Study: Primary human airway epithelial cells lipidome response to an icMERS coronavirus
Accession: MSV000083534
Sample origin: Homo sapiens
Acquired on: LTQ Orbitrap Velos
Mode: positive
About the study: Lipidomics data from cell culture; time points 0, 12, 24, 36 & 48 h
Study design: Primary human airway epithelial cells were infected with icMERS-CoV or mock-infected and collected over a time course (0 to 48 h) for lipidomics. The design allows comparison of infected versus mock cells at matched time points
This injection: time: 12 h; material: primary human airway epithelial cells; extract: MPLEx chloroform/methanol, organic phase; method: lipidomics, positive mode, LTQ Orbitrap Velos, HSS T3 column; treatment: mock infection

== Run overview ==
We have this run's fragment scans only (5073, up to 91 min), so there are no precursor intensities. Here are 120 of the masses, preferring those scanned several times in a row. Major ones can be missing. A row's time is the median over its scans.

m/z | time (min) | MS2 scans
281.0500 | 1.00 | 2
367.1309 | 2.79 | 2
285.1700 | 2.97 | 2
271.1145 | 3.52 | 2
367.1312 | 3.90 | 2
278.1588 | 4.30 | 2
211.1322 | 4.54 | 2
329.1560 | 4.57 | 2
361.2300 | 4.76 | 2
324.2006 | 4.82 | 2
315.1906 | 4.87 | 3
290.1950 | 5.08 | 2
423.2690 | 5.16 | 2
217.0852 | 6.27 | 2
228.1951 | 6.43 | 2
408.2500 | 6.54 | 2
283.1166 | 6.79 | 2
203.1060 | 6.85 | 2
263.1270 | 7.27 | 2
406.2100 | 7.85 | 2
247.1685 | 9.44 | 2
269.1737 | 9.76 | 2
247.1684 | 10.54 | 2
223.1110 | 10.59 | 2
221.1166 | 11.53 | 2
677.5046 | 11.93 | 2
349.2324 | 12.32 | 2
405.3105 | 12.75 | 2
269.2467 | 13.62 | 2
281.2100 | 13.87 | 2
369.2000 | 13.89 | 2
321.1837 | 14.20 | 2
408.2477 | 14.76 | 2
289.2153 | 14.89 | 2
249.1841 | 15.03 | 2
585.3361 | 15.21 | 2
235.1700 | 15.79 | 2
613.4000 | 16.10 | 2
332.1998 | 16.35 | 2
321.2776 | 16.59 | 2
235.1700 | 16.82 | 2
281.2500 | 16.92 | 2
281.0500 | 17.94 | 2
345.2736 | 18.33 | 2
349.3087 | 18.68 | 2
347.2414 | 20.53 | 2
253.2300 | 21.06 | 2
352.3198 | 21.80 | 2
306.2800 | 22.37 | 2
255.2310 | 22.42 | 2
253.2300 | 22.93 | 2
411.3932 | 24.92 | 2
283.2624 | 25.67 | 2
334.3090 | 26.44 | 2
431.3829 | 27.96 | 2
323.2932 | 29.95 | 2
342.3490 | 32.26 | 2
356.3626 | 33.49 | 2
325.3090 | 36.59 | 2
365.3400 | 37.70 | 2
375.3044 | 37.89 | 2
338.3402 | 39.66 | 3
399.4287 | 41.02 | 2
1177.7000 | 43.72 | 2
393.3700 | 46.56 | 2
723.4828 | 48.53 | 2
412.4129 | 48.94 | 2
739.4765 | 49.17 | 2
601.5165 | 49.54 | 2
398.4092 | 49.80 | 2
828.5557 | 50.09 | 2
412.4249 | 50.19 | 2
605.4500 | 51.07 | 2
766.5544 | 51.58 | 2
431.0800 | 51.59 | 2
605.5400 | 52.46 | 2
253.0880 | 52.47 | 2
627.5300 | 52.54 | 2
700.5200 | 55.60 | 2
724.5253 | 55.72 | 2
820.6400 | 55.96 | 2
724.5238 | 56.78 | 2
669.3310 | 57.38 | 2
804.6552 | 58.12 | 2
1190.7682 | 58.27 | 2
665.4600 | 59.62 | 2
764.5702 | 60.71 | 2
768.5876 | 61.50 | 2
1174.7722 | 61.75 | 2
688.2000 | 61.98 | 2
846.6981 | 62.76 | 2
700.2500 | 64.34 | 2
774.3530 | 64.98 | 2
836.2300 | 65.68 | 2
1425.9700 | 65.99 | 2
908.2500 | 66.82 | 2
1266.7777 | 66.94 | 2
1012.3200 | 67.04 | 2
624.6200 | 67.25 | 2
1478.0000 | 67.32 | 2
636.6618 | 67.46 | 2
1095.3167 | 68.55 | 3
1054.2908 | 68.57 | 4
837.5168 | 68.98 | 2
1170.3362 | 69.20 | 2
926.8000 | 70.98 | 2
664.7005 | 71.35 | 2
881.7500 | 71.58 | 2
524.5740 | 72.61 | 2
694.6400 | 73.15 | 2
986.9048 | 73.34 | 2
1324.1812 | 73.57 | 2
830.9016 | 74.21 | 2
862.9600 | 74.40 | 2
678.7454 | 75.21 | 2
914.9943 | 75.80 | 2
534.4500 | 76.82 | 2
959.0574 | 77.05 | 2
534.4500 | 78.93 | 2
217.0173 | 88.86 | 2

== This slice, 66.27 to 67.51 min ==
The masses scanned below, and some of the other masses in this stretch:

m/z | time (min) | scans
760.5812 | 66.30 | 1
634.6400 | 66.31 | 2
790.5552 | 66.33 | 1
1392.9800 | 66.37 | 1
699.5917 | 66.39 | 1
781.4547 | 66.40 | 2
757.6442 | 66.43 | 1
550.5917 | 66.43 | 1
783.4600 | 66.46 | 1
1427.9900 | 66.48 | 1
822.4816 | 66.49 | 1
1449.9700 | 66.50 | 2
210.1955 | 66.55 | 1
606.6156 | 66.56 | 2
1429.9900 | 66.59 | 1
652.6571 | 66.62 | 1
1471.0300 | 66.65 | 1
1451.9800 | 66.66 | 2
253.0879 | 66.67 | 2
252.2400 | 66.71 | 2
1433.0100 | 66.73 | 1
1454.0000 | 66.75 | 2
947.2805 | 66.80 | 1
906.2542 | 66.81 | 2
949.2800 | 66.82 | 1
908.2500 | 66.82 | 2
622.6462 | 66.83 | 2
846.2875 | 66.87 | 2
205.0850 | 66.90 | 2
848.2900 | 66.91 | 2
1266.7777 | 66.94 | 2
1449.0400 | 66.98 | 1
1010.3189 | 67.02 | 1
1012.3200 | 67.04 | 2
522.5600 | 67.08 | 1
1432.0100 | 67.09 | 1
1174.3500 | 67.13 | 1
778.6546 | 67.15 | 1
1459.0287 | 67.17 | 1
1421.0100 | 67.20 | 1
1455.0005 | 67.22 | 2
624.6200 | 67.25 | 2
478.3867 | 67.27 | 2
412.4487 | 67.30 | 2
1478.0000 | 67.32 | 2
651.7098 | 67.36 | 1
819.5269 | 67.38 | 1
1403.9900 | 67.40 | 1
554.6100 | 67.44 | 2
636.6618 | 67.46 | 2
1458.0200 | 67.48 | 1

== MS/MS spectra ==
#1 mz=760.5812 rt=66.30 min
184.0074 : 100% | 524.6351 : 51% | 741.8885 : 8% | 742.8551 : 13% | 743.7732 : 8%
The ion is C42H83NO8P+.

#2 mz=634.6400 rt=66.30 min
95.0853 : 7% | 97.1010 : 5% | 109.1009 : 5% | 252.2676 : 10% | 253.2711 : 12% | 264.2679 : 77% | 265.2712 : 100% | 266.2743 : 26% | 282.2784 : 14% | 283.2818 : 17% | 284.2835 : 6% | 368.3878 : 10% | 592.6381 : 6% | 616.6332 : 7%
Fragments with one fitting formula: 109.1009 C8H13+, 95.0853 C7H11+.

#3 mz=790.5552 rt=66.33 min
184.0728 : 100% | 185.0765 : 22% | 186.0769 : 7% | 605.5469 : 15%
Ion C42H81NO10P+, likely [M+H]+ of C42H80NO10P; structure open.
Peak formulas, by exact mass:
- 605.5469: C39H73O4+ (C3H8NO6P lost)
- 184.0728: C5H15NO4P+

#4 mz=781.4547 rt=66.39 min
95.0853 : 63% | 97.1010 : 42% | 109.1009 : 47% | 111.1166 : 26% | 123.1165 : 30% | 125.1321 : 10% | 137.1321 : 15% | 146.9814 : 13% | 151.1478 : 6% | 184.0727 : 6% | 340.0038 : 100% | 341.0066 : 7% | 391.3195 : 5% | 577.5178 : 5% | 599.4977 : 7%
Fragments with one fitting formula: 151.1478 C11H19+, 137.1321 C10H17+, 125.1321 C9H17+, 123.1165 C9H15+, 111.1166 C8H15+, 109.1009 C8H13+, 97.1010 C7H13+, 95.0853 C7H11+.

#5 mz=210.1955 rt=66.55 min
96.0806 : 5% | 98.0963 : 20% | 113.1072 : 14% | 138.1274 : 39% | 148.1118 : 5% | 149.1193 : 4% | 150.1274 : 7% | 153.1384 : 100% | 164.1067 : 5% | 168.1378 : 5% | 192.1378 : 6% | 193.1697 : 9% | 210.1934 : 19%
Ion C12H24N3+, likely [M+H]+ of C12H23N3; structure open.
Peak formulas, by exact mass:
- 210.1934: precursor
- 193.1697: C12H21N2+ (NH3 lost)
- 153.1384: C9H17N2+ (C3H7N lost)
- 150.1274: C10H16N+ (C2H8N2 lost)
- 138.1274: C9H16N+ (C3H8N2 lost)
- 113.1072: C6H13N2+ (C6H11N lost)
- 98.0963: C6H12N+ (C6H12N2 lost)
- 96.0806: C6H10N+ (C6H14N2 lost)

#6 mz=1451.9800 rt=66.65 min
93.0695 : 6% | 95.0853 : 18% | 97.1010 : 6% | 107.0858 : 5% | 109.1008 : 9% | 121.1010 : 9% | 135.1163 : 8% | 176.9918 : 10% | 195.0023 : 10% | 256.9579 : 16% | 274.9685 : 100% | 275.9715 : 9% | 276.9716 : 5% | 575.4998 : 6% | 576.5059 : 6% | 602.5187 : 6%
Fragments with one fitting formula: 135.1163 C10H15+, 121.1010 C9H13+, 109.1008 C8H13+, 97.1010 C7H13+, 95.0853 C7H11+, 93.0695 C7H9+.

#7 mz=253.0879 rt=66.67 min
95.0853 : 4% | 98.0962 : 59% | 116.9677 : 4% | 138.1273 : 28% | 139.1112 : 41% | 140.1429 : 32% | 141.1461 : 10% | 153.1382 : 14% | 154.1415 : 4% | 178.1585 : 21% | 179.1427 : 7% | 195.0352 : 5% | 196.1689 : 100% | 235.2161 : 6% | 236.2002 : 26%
Unassigned.

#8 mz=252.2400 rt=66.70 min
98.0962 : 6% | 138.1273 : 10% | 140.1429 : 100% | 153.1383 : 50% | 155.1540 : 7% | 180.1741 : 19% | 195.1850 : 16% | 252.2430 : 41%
Ion C15H30N3+, likely [M+H]+ of C15H29N3; structure open.
Peak formulas, by exact mass:
- 252.2430: precursor
- 195.1850: C12H23N2+ (C3H7N lost)
- 180.1741: C12H22N+ (C3H8N2 lost)
- 155.1540: C9H19N2+ (C6H11N lost)
- 153.1383: C9H17N2+ (C6H13N lost)
- 140.1429: C9H18N+ (C6H12N2 lost)
- 138.1273: C9H16N+ (C6H14N2 lost)
- 98.0962: C6H12N+ (C9H18N2 lost)

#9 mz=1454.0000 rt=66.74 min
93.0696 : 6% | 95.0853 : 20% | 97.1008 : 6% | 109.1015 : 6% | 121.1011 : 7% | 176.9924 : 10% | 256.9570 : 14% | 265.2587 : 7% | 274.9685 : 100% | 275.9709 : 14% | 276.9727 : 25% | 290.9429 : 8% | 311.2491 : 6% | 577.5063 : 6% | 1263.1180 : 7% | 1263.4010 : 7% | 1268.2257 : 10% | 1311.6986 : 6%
Tentative composition C81H147O17P2+. Another ion of the same compound would help confirm this.

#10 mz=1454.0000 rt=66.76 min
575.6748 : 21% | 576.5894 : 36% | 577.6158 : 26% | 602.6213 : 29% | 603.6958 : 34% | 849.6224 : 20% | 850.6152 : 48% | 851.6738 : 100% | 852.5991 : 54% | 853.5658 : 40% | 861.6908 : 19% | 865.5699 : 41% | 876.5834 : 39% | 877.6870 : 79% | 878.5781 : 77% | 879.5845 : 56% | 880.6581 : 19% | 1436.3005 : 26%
Tentative composition C81H147O17P2+. Another ion of the same compound would help confirm this. Some main peaks are unassigned, so the spectrum may be mixed.

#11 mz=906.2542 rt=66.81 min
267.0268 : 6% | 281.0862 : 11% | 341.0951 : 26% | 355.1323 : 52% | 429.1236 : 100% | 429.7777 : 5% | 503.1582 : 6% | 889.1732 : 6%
Reads as siloxane background ion. This scan alone may not settle the call.

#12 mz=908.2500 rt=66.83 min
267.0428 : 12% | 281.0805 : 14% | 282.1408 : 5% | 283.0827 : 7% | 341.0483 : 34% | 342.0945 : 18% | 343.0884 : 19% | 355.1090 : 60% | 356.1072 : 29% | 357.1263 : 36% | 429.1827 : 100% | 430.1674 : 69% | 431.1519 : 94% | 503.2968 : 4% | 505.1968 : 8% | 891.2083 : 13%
Reads as siloxane background ion. This scan alone may not settle the call.

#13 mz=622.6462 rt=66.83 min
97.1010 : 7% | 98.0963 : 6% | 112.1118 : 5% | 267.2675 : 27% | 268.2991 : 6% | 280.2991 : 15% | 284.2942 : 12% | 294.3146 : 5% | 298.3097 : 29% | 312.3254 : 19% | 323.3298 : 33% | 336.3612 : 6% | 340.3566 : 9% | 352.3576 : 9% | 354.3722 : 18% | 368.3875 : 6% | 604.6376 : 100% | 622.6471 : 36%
Ion C41H84NO2+, likely [M+H]+ of C41H83NO2; structure open.
Peak formulas, by exact mass:
- 622.6471: precursor
- 604.6376: C41H82NO+ (H2O lost)
- 368.3875: C24H50NO+
- 354.3722: C23H48NO+
- 352.3576: C23H46NO+
- 340.3566: C22H46NO+
- 336.3612: C23H46N+
- 323.3298: C22H43O+
- 312.3254: C20H42NO+
- 298.3097: C19H40NO+
- 294.3146: C20H40N+
- 284.2942: C18H38NO+
- 280.2991: C19H38N+
- 268.2991: C18H38N+
- 267.2675: C18H35O+
- 112.1118: C7H14N+
- 98.0963: C6H12N+
- 97.1010: C7H13+

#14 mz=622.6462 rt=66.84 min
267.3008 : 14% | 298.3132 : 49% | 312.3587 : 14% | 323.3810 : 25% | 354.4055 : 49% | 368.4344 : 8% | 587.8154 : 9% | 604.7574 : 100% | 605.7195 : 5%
The ion is C41H84NO2+. This scan alone may not settle the call. Some main peaks are unassigned, so the spectrum may be mixed.

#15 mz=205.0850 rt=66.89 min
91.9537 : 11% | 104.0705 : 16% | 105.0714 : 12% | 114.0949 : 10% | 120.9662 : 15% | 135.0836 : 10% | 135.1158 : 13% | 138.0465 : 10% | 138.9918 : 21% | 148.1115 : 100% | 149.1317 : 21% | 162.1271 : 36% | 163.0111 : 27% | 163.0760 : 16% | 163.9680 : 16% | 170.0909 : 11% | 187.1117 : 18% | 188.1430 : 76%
Tentative composition C12H13O3+. This scan alone may not settle the call.

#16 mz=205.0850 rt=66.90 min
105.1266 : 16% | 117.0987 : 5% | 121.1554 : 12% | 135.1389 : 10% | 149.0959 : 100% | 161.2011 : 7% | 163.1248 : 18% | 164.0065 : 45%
Tentative composition C12H13O3+. Some main peaks are unassigned, so the spectrum may be mixed.

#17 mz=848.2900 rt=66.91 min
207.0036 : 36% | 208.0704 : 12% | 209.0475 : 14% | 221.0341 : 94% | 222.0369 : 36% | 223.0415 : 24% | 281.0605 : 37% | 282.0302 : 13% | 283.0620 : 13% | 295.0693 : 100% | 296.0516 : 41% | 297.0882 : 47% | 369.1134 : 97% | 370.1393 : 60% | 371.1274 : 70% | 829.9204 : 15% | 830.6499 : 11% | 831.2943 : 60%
Reads as siloxane background ion. This scan alone may not settle the call.

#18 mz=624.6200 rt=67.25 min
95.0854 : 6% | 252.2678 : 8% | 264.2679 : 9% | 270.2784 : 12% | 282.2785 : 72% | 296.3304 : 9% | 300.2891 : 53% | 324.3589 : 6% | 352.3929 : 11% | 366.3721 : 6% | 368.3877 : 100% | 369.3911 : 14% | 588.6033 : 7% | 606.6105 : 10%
Mass differences fit H2O to 606.6105. Fragments with one fitting formula: 95.0854 C7H11+.

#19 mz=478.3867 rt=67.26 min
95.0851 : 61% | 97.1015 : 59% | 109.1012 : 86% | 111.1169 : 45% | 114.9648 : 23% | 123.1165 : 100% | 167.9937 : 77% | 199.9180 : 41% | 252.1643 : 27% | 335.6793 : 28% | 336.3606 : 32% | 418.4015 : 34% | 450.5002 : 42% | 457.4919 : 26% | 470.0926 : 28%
The ion is C29H52NO4+.
Chance of each structure for C29H48O4 [M+NH4]+:
- 0.13 COC1=C(OC)C(=O)C(CC=C(C)CCCC(C)CCCC(C)CCCC(C)C)=C(C)C1=O
- 0.05 COC(=O)CCC1(C)C(C(=O)OC)=CCC2C1CCC1(C)C(C(C)CCCC(C)C)CCC21
- 0.82 something else
Peak formulas, by exact mass:
- 336.3606: C23H46N+ (C6H6O4 lost)
- 123.1165: C9H15+
- 111.1169: C8H15+
- 109.1012: C8H13+
- 97.1015: C7H13+
- 95.0851: C7H11+

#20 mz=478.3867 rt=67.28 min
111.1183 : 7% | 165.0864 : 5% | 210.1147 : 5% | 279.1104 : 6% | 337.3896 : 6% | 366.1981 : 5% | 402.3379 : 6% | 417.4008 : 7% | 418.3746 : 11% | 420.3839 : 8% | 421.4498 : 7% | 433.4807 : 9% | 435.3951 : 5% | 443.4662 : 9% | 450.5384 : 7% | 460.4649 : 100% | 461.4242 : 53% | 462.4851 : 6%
Tentative composition C29H52NO4+. This scan alone may not settle the call.

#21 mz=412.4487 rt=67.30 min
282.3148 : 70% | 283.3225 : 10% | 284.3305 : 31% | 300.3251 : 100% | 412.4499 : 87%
Ion C27H58NO+, likely [M]+ of C27H58NO; structure open. Class: Organonitrogen compounds.
Peak formulas, by exact mass:
- 412.4499: precursor
- 300.3251: C19H42NO+ (C8H16 lost)
- 284.3305: C19H42N+ (C8H16O lost)
- 282.3148: C19H40N+ (C8H18O lost)

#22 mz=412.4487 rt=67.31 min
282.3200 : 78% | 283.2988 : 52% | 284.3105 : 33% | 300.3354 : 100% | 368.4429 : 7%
The ion is C27H58NO+. This scan alone may not settle the call. Some main peaks are unassigned, so the spectrum may be mixed.

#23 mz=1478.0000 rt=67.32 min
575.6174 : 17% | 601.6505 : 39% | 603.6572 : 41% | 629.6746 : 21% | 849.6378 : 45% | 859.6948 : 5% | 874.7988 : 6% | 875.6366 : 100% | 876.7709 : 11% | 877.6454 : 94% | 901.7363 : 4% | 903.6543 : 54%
Tentative composition C81H148NaO17P2+. This scan alone may not settle the call. Some main peaks are unassigned, so the spectrum may be mixed.

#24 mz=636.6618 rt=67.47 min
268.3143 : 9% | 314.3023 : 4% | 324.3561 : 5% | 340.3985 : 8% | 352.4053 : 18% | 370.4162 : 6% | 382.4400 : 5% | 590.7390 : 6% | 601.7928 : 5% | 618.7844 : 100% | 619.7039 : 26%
The ion is C42H86NO2+. This scan alone may not settle the call. Some main peaks are unassigned, so the spectrum may be mixed.

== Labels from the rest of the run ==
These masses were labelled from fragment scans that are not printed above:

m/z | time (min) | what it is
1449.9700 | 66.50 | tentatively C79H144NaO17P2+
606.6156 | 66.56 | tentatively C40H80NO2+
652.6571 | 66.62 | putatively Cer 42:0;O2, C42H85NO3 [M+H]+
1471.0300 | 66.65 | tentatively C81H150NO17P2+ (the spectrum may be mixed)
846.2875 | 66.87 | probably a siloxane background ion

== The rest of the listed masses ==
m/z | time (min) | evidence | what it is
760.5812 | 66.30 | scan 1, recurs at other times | probably C42H83NO8P+ (perhaps background, or a peak's tail)
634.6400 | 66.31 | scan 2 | unlabelled
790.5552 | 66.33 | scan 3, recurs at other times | probably C42H80NO10P [M+H]+ (perhaps background, or a peak's tail)
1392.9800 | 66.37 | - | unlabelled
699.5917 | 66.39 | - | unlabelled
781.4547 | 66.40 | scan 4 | unlabelled
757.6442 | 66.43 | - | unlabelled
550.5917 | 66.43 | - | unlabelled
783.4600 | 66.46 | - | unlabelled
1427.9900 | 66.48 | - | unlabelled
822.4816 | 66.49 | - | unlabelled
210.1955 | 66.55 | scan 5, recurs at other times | probably C12H23N3 [M+H]+ (perhaps background, or a peak's tail)
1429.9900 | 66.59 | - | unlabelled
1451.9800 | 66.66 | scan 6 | unlabelled
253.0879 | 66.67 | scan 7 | unlabelled
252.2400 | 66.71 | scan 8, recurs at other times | probably C15H29N3 [M+H]+ (perhaps background, or a peak's tail)
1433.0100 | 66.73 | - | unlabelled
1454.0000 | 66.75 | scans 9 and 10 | tentatively C81H147O17P2+
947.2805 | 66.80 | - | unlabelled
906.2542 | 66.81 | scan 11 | probably a siloxane background ion
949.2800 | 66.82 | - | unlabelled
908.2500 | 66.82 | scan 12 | probably a siloxane background ion
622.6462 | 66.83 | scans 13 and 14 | probably C41H83NO2 [M+H]+
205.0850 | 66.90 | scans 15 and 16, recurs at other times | tentatively C12H13O3+ (perhaps background, or a peak's tail)
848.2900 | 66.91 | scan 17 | probably a siloxane background ion
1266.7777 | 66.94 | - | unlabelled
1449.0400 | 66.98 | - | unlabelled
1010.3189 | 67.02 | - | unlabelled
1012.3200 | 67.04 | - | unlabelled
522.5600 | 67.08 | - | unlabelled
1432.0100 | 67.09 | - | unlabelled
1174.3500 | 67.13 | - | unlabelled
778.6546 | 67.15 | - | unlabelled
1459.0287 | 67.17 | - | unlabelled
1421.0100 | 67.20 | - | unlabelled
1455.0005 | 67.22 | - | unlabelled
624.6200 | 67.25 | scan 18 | unlabelled
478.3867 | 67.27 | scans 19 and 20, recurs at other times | C29H52NO4+ (perhaps background, or a peak's tail)
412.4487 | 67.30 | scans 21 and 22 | probably C27H58NO [M]+
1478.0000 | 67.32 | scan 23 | tentatively C81H148NaO17P2+ (the spectrum may be mixed)
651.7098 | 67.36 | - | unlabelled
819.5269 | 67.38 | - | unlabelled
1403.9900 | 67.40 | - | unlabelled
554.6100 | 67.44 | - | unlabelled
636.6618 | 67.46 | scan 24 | probably C42H86NO2+ (the spectrum may be mixed)
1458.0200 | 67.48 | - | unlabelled